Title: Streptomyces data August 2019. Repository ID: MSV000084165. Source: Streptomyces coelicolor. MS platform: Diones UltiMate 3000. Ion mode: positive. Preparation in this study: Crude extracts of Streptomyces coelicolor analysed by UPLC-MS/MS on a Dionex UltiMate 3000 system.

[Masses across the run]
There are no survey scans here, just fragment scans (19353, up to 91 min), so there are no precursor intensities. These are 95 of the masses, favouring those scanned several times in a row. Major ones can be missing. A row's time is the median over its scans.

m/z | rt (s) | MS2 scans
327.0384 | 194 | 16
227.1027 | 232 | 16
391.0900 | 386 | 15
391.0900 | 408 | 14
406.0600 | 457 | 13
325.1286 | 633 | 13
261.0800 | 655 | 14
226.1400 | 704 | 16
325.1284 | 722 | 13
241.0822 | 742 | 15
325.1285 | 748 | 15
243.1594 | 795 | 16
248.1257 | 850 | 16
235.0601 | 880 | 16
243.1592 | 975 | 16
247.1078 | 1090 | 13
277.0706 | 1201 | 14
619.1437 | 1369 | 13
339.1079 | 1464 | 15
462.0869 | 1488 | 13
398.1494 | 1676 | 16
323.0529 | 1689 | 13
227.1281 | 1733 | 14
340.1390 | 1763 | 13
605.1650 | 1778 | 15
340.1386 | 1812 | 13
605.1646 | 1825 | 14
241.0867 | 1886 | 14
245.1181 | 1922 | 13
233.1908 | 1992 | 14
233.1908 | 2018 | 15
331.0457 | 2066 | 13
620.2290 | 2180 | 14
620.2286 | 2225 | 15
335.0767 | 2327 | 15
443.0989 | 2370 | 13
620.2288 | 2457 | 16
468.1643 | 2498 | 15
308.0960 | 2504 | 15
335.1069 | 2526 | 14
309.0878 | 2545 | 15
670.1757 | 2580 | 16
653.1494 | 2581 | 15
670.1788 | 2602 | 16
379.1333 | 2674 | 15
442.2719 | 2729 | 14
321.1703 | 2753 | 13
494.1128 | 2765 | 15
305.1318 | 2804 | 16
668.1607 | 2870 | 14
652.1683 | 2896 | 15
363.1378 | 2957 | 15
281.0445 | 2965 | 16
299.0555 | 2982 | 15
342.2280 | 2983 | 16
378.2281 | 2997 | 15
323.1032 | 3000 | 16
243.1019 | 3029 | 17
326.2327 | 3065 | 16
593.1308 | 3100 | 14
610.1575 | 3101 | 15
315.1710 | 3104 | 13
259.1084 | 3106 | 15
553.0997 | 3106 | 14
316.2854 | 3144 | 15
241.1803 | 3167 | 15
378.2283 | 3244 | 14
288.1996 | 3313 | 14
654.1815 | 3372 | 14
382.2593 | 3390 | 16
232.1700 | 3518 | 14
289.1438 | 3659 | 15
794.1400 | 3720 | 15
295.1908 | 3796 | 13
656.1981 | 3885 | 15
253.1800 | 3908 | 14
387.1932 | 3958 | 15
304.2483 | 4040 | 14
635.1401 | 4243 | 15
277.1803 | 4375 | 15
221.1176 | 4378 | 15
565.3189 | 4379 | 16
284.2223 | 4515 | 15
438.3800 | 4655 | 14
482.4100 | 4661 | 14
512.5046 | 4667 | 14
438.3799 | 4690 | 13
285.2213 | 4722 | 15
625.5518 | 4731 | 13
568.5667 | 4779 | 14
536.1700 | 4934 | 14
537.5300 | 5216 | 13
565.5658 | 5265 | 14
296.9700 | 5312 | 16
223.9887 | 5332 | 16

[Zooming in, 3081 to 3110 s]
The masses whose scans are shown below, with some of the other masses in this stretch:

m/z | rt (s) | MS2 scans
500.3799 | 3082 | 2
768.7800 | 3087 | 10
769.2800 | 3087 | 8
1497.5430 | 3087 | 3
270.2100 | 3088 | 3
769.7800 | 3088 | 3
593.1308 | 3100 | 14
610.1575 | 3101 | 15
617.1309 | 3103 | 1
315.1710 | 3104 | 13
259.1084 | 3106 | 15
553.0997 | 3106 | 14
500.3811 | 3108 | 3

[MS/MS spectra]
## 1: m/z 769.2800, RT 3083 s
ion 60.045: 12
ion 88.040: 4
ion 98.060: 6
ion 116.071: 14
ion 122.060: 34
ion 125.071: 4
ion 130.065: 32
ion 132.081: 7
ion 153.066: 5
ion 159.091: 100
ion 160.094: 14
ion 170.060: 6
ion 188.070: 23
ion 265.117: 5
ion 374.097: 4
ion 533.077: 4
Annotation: Low-mass fragments fit 159.091 C10H11N2+, 153.066 C7H9N2O2+, 132.081 C9H10N+, 130.065 C9H8N+, 116.071 C5H10NO2+, 98.060 C5H8NO+, 60.045 C2H6NO+. Possible markers: 159.091 (tryptophan immonium), 130.065 (indole methylene).

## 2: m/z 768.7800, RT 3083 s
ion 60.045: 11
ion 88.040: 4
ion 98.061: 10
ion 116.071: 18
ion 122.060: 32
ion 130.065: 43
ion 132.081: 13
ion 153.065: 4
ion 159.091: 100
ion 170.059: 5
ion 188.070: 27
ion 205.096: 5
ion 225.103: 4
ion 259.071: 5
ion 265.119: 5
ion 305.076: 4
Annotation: Low-mass fragments fit 159.091 C10H11N2+, 132.081 C9H10N+, 130.065 C9H8N+, 122.060 C7H8NO+, 116.071 C5H10NO2+, 98.061 C5H8NO+, 60.045 C2H6NO+. Possible markers: 159.091 (tryptophan immonium), 130.065 (indole methylene).

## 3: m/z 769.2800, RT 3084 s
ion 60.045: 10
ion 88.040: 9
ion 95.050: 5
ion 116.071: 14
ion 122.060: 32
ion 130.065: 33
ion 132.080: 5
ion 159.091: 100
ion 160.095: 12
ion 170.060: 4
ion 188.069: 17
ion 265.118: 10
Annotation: Low-mass fragments fit 159.091 C10H11N2+, 132.080 C9H10N+, 130.065 C9H8N+, 122.060 C7H8NO+, 116.071 C5H10NO2+, 88.040 C3H6NO2+. Possible markers: 159.091 (tryptophan immonium), 130.065 (indole methylene).

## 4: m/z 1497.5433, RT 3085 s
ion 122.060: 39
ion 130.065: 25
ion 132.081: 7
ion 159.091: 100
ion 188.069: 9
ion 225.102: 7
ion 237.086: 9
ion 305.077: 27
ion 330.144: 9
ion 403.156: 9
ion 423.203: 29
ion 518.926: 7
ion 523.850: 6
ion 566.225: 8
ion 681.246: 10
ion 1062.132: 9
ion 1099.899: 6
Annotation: [M+H]+ of C67H80N14O26; a weak lead is Calcium-dependent antibiotic, CCCC1OC1C(=O)NC(CO)C(=O)NC1C(=O)NC(Cc2c[nH]c3ccccc23)C(=O)NC(CC(=O)O)C(=O)NC(CC(=O)O)C(=O)NC(c2ccc(O)cc2)C(=O)NC(CC(=O)O)C(=O)NCC(=O)NC(C(O)C(N)=O)C(=O)NC(C(C)CC(=O)O)C(=O)NC(Cc2c[nH]c3ccccc23)C(=O)OC1C or something close to it. Class: Peptidomimetics.
Assigned peaks: 237.086 C11H13N2O4+ | 225.102 C14H13N2O+ | 159.091 C10H11N2+ | 132.081 C9H10N+ | 130.065 C9H8N+ | 122.060 C7H8NO+
Chance of each structure for C67H80N14O26 [M+H]+: Calcium-dependent antibiotic, CCCC1OC1C(=O)NC(CO)C(=O)NC1C(=O)NC(Cc2c[nH]c3ccccc23)C(=O)NC(CC(=O)O)C(=O)NC(CC(=O)O)C(=O)NC(c2ccc(O)cc2)C(=O)NC(CC(=O)O)C(=O)NCC(=O)NC(C(O)C(N)=O)C(=O)NC(C(C)CC(=O)O)C(=O)NC(Cc2c[nH]c3ccccc23)C(=O)OC1C 0.26 | something else 0.74

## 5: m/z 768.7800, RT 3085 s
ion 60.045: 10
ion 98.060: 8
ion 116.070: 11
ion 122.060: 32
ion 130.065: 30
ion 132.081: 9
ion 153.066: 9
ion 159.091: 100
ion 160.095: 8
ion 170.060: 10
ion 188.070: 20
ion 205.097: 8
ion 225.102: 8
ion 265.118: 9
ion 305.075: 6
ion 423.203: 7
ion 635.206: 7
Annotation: Low-mass fragments fit 159.091 C10H11N2+, 132.081 C9H10N+, 130.065 C9H8N+, 122.060 C7H8NO+, 116.070 C5H10NO2+, 98.060 C5H8NO+, 60.045 C2H6NO+. Possible markers: 159.091 (tryptophan immonium), 130.065 (indole methylene).

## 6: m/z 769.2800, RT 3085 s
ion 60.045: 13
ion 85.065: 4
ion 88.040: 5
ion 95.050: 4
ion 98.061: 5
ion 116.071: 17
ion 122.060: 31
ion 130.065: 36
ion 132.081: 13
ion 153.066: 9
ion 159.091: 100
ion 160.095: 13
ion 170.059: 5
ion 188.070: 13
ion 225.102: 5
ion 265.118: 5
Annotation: Low-mass fragments fit 159.091 C10H11N2+, 153.066 C7H9N2O2+, 132.081 C9H10N+, 130.065 C9H8N+, 116.071 C5H10NO2+, 60.045 C2H6NO+. Possible markers: 159.091 (tryptophan immonium), 130.065 (indole methylene).

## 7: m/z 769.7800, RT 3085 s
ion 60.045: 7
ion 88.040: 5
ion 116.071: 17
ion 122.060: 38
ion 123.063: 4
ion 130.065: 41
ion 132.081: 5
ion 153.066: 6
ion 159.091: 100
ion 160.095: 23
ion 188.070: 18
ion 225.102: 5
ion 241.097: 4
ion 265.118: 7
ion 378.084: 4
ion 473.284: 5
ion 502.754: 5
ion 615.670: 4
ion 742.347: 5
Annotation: Low-mass fragments fit 159.091 C10H11N2+, 132.081 C9H10N+, 130.065 C9H8N+, 122.060 C7H8NO+, 116.071 C5H10NO2+. Possible markers: 159.091 (tryptophan immonium), 130.065 (indole methylene).

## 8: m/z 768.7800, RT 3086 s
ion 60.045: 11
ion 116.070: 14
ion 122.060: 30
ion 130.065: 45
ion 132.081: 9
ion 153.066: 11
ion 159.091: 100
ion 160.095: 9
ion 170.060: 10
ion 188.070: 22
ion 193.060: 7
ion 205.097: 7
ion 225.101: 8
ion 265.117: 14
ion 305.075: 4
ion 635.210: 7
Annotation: Low-mass fragments fit 159.091 C10H11N2+, 132.081 C9H10N+, 130.065 C9H8N+, 122.060 C7H8NO+, 116.070 C5H10NO2+, 60.045 C2H6NO+. Possible markers: 159.091 (tryptophan immonium), 130.065 (indole methylene).

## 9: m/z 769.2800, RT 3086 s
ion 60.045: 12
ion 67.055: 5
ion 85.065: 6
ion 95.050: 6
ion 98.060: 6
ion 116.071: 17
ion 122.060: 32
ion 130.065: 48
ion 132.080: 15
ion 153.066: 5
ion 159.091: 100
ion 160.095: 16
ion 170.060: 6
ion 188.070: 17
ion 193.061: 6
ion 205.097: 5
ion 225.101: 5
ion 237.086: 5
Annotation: Low-mass fragments fit 159.091 C10H11N2+, 132.080 C9H10N+, 130.065 C9H8N+, 122.060 C7H8NO+, 116.071 C5H10NO2+, 98.060 C5H8NO+, 95.050 C6H7O+, 85.065 C5H9O+, 60.045 C2H6NO+. Possible markers: 159.091 (tryptophan immonium), 130.065 (indole methylene).

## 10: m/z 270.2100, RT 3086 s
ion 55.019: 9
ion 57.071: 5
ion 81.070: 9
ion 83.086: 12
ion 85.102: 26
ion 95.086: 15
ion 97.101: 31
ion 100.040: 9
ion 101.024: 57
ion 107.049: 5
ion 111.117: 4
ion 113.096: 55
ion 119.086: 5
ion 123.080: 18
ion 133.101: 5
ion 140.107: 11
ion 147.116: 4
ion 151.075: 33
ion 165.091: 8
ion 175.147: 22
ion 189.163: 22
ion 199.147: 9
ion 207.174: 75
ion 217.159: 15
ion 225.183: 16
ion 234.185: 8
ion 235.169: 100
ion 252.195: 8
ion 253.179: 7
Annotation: Unassigned.

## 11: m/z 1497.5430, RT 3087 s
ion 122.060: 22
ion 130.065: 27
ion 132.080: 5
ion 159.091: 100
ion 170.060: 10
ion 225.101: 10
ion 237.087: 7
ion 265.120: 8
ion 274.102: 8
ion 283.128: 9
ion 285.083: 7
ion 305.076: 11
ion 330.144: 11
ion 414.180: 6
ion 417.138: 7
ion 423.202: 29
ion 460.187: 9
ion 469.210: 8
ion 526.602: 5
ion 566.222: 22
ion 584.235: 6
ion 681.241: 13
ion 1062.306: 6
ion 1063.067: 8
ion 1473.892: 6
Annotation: Likely formula C67H80N14O26 ([M+H]+, ion C67H81N14O26+). Class: Peptidomimetics.
Assigned peaks: 305.076 C14H13N2O6+ | 283.128 C13H19N2O5+ | 274.102 C10H16N3O6+ | 265.120 C14H13N6+ | 225.101 C14H13N2O+ | 170.060 C11H8NO+ | 159.091 C10H11N2+ | 132.080 C9H10N+ | 130.065 C9H8N+ | 122.060 C7H8NO+
Chance of each structure for C67H80N14O26 [M+H]+: Calcium-dependent antibiotic, CCCC1OC1C(=O)NC(CO)C(=O)NC1C(=O)NC(Cc2c[nH]c3ccccc23)C(=O)NC(CC(=O)O)C(=O)NC(CC(=O)O)C(=O)NC(c2ccc(O)cc2)C(=O)NC(CC(=O)O)C(=O)NCC(=O)NC(C(O)C(N)=O)C(=O)NC(C(C)CC(=O)O)C(=O)NC(Cc2c[nH]c3ccccc23)C(=O)OC1C 0.47 | something else 0.53

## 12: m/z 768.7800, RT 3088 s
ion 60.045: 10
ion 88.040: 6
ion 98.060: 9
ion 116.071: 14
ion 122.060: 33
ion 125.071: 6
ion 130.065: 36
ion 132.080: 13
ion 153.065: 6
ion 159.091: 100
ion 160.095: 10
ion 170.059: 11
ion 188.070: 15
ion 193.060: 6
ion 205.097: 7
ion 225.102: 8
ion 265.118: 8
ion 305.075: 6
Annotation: Low-mass fragments fit 159.091 C10H11N2+, 132.080 C9H10N+, 130.065 C9H8N+, 125.071 C6H9N2O+, 122.060 C7H8NO+, 116.071 C5H10NO2+, 98.060 C5H8NO+, 88.040 C3H6NO2+, 60.045 C2H6NO+. Possible markers: 159.091 (tryptophan immonium), 130.065 (indole methylene).

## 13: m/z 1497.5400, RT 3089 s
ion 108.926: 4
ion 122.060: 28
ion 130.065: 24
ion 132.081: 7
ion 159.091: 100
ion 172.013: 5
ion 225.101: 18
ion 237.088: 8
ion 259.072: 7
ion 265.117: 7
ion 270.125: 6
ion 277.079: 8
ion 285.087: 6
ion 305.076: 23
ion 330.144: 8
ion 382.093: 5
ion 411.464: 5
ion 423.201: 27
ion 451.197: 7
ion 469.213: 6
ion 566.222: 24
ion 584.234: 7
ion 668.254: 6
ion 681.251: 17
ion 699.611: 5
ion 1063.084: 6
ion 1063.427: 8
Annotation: Likely formula C67H80N14O26 ([M+H]+, ion C67H81N14O26+). Class: Peptidomimetics.
Assigned peaks: 1063.084 C38H23N12O26+ | 330.144 C17H20N3O4+ | 305.076 C14H13N2O6+ | 265.117 C13H17N2O4+ | 225.101 C14H13N2O+ | 159.091 C10H11N2+ | 132.081 C9H10N+ | 130.065 C9H8N+ | 122.060 C7H8NO+
Chance of each structure for C67H80N14O26 [M+H]+: Calcium-dependent antibiotic, CCCC1OC1C(=O)NC(CO)C(=O)NC1C(=O)NC(Cc2c[nH]c3ccccc23)C(=O)NC(CC(=O)O)C(=O)NC(CC(=O)O)C(=O)NC(c2ccc(O)cc2)C(=O)NC(CC(=O)O)C(=O)NCC(=O)NC(C(O)C(N)=O)C(=O)NC(C(C)CC(=O)O)C(=O)NC(Cc2c[nH]c3ccccc23)C(=O)OC1C 0.47 | something else 0.53

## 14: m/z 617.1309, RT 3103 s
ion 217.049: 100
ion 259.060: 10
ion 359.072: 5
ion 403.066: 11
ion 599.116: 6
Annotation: Tentative formulas, best first: C20H29N2O20+, score 0.15.

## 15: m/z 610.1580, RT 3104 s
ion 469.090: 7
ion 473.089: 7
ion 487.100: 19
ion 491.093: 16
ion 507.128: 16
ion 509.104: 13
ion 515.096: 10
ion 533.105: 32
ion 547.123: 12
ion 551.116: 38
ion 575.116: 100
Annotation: Likely formula C30H24O13 ([M+NH4]+, ion C30H28NO13+).
Assigned peaks: 575.116 C30H23O12+ (H2O + NH3 lost) | 551.116 C28H23O12+ (C2H5NO lost) | 547.123 C29H23O11+ (CH5NO2 lost) | 533.105 C28H21O11+ (C2H7NO2 lost) | 515.096 C28H19O10+ | 509.104 C26H21O11+ | 507.128 C27H23O10+ | 487.100 C27H19O9+ | 469.090 C27H17O8+

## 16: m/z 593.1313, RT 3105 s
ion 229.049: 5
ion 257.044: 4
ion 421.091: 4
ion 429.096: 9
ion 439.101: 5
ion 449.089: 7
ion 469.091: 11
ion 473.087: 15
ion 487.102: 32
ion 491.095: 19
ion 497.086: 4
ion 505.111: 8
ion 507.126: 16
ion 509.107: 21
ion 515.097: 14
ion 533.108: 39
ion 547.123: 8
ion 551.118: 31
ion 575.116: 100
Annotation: Elutes with scan 15, and the two masses fit one molecule, C30H24O13, as [M+NH4]+ there and [M+H]+ here. So this ion is probably C30H25O13+.
Assigned peaks: 575.116 C30H23O12+ (H2O lost) | 551.118 C28H23O12+ (C2H2O lost) | 547.123 C29H23O11+ (CH2O2 lost) | 533.108 C28H21O11+ (C2H4O2 lost) | 515.097 C28H19O10+ (C2H6O3 lost) | 509.107 C26H21O11+ (C4H4O2 lost) | 507.126 C27H23O10+ (C3H2O3 lost) | 505.111 C27H21O10+ (C3H4O3 lost) | 497.086 C28H17O9+ | 491.095 C26H19O10+ | 487.102 C27H19O9+ | 473.087 C26H17O9+ | 469.091 C27H17O8+ | 439.101 C23H19O9+ | 429.096 C25H17O7+ | 421.091 C23H17O8+ | 257.044 C14H9O5+ | 229.049 C13H9O4+

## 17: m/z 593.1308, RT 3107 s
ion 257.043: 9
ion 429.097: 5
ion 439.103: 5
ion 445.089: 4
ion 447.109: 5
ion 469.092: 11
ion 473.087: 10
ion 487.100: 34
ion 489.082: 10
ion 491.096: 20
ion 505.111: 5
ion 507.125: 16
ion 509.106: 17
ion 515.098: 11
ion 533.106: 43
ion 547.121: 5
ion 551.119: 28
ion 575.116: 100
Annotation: Comes out with scan 15, and together they fit one molecule, C30H24O13, as [M+NH4]+ there and [M+H]+ here. So this ion is probably C30H25O13+.
Assigned peaks: 575.116 C30H23O12+ (H2O lost) | 551.119 C28H23O12+ (C2H2O lost) | 547.121 C29H23O11+ (CH2O2 lost) | 533.106 C28H21O11+ (C2H4O2 lost) | 515.098 C28H19O10+ (C2H6O3 lost) | 509.106 C26H21O11+ (C4H4O2 lost) | 507.125 C27H23O10+ (C3H2O3 lost) | 505.111 C27H21O10+ (C3H4O3 lost) | 491.096 C26H19O10+ | 489.082 C26H17O10+ | 487.100 C27H19O9+ | 473.087 C26H17O9+ | 469.092 C27H17O8+ | 447.109 C25H19O8+ | 445.089 C25H17O8+ | 439.103 C23H19O9+ | 429.097 C25H17O7+ | 257.043 C14H9O5+

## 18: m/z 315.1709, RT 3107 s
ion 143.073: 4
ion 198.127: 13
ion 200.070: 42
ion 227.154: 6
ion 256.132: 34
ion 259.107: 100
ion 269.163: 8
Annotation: Likely formula C18H22N2O3 ([M+H]+, ion C18H23N2O3+).
Assigned peaks: 269.163 C17H21N2O+ (CH2O2 lost) | 259.107 C14H15N2O3+ (C4H8 lost) | 256.132 C16H18NO2+ (C2H5NO lost) | 227.154 C15H19N2+ (C3H4O3 lost) | 200.070 C12H10NO2+ | 198.127 C14H16N+
Chance of each structure for C18H22N2O3 [M+H]+: CC(=O)NC(Cc1c[nH]c2c(CC=C(C)C)cccc12)C(=O)O (in silico) 0.06 | CC(=O)NC(Cc1c[nH]c2cc(CC=C(C)C)ccc12)C(=O)O 0.05 | something else 0.89

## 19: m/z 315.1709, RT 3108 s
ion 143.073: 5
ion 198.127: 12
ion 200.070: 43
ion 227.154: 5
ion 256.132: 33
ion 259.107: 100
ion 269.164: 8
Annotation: Likely formula C18H22N2O3 ([M+H]+, ion C18H23N2O3+).
Assigned peaks: 269.164 C17H21N2O+ (CH2O2 lost) | 259.107 C14H15N2O3+ (C4H8 lost) | 256.132 C16H18NO2+ (C2H5NO lost) | 227.154 C15H19N2+ (C3H4O3 lost) | 200.070 C12H10NO2+ | 198.127 C14H16N+
Chance of each structure for C18H22N2O3 [M+H]+: CC(=O)NC(Cc1c[nH]c2c(CC=C(C)C)cccc12)C(=O)O (in silico) 0.06 | CC(=O)NC(Cc1c[nH]c2cc(CC=C(C)C)ccc12)C(=O)O 0.05 | something else 0.89

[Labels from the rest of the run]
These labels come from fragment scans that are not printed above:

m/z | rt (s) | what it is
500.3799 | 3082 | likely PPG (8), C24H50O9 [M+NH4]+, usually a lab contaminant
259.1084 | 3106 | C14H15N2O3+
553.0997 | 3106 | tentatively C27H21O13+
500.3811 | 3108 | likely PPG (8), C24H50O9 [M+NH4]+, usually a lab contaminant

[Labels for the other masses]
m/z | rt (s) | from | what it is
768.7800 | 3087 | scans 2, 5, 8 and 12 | no label
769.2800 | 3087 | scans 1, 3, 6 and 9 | no label
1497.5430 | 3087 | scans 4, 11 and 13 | tentatively Calcium-dependent antibiotic or an isomer, C67H80N14O26 [M+H]+
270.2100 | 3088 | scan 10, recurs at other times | no label (perhaps background, or a peak's tail)
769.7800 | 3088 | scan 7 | no label
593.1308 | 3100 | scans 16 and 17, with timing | probably [M+H]+ of the molecule that gives 610.1575 (C30H24O13)
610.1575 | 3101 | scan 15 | probably C30H24O13 [M+NH4]+
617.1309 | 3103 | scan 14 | no label
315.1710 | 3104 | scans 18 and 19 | probably C18H22N2O3 [M+H]+

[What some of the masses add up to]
- At 3101 s, 2 masses probably come from one molecule, C30H24O13: 610.1575 [M+NH4]+ and 593.1308 [M+H]+.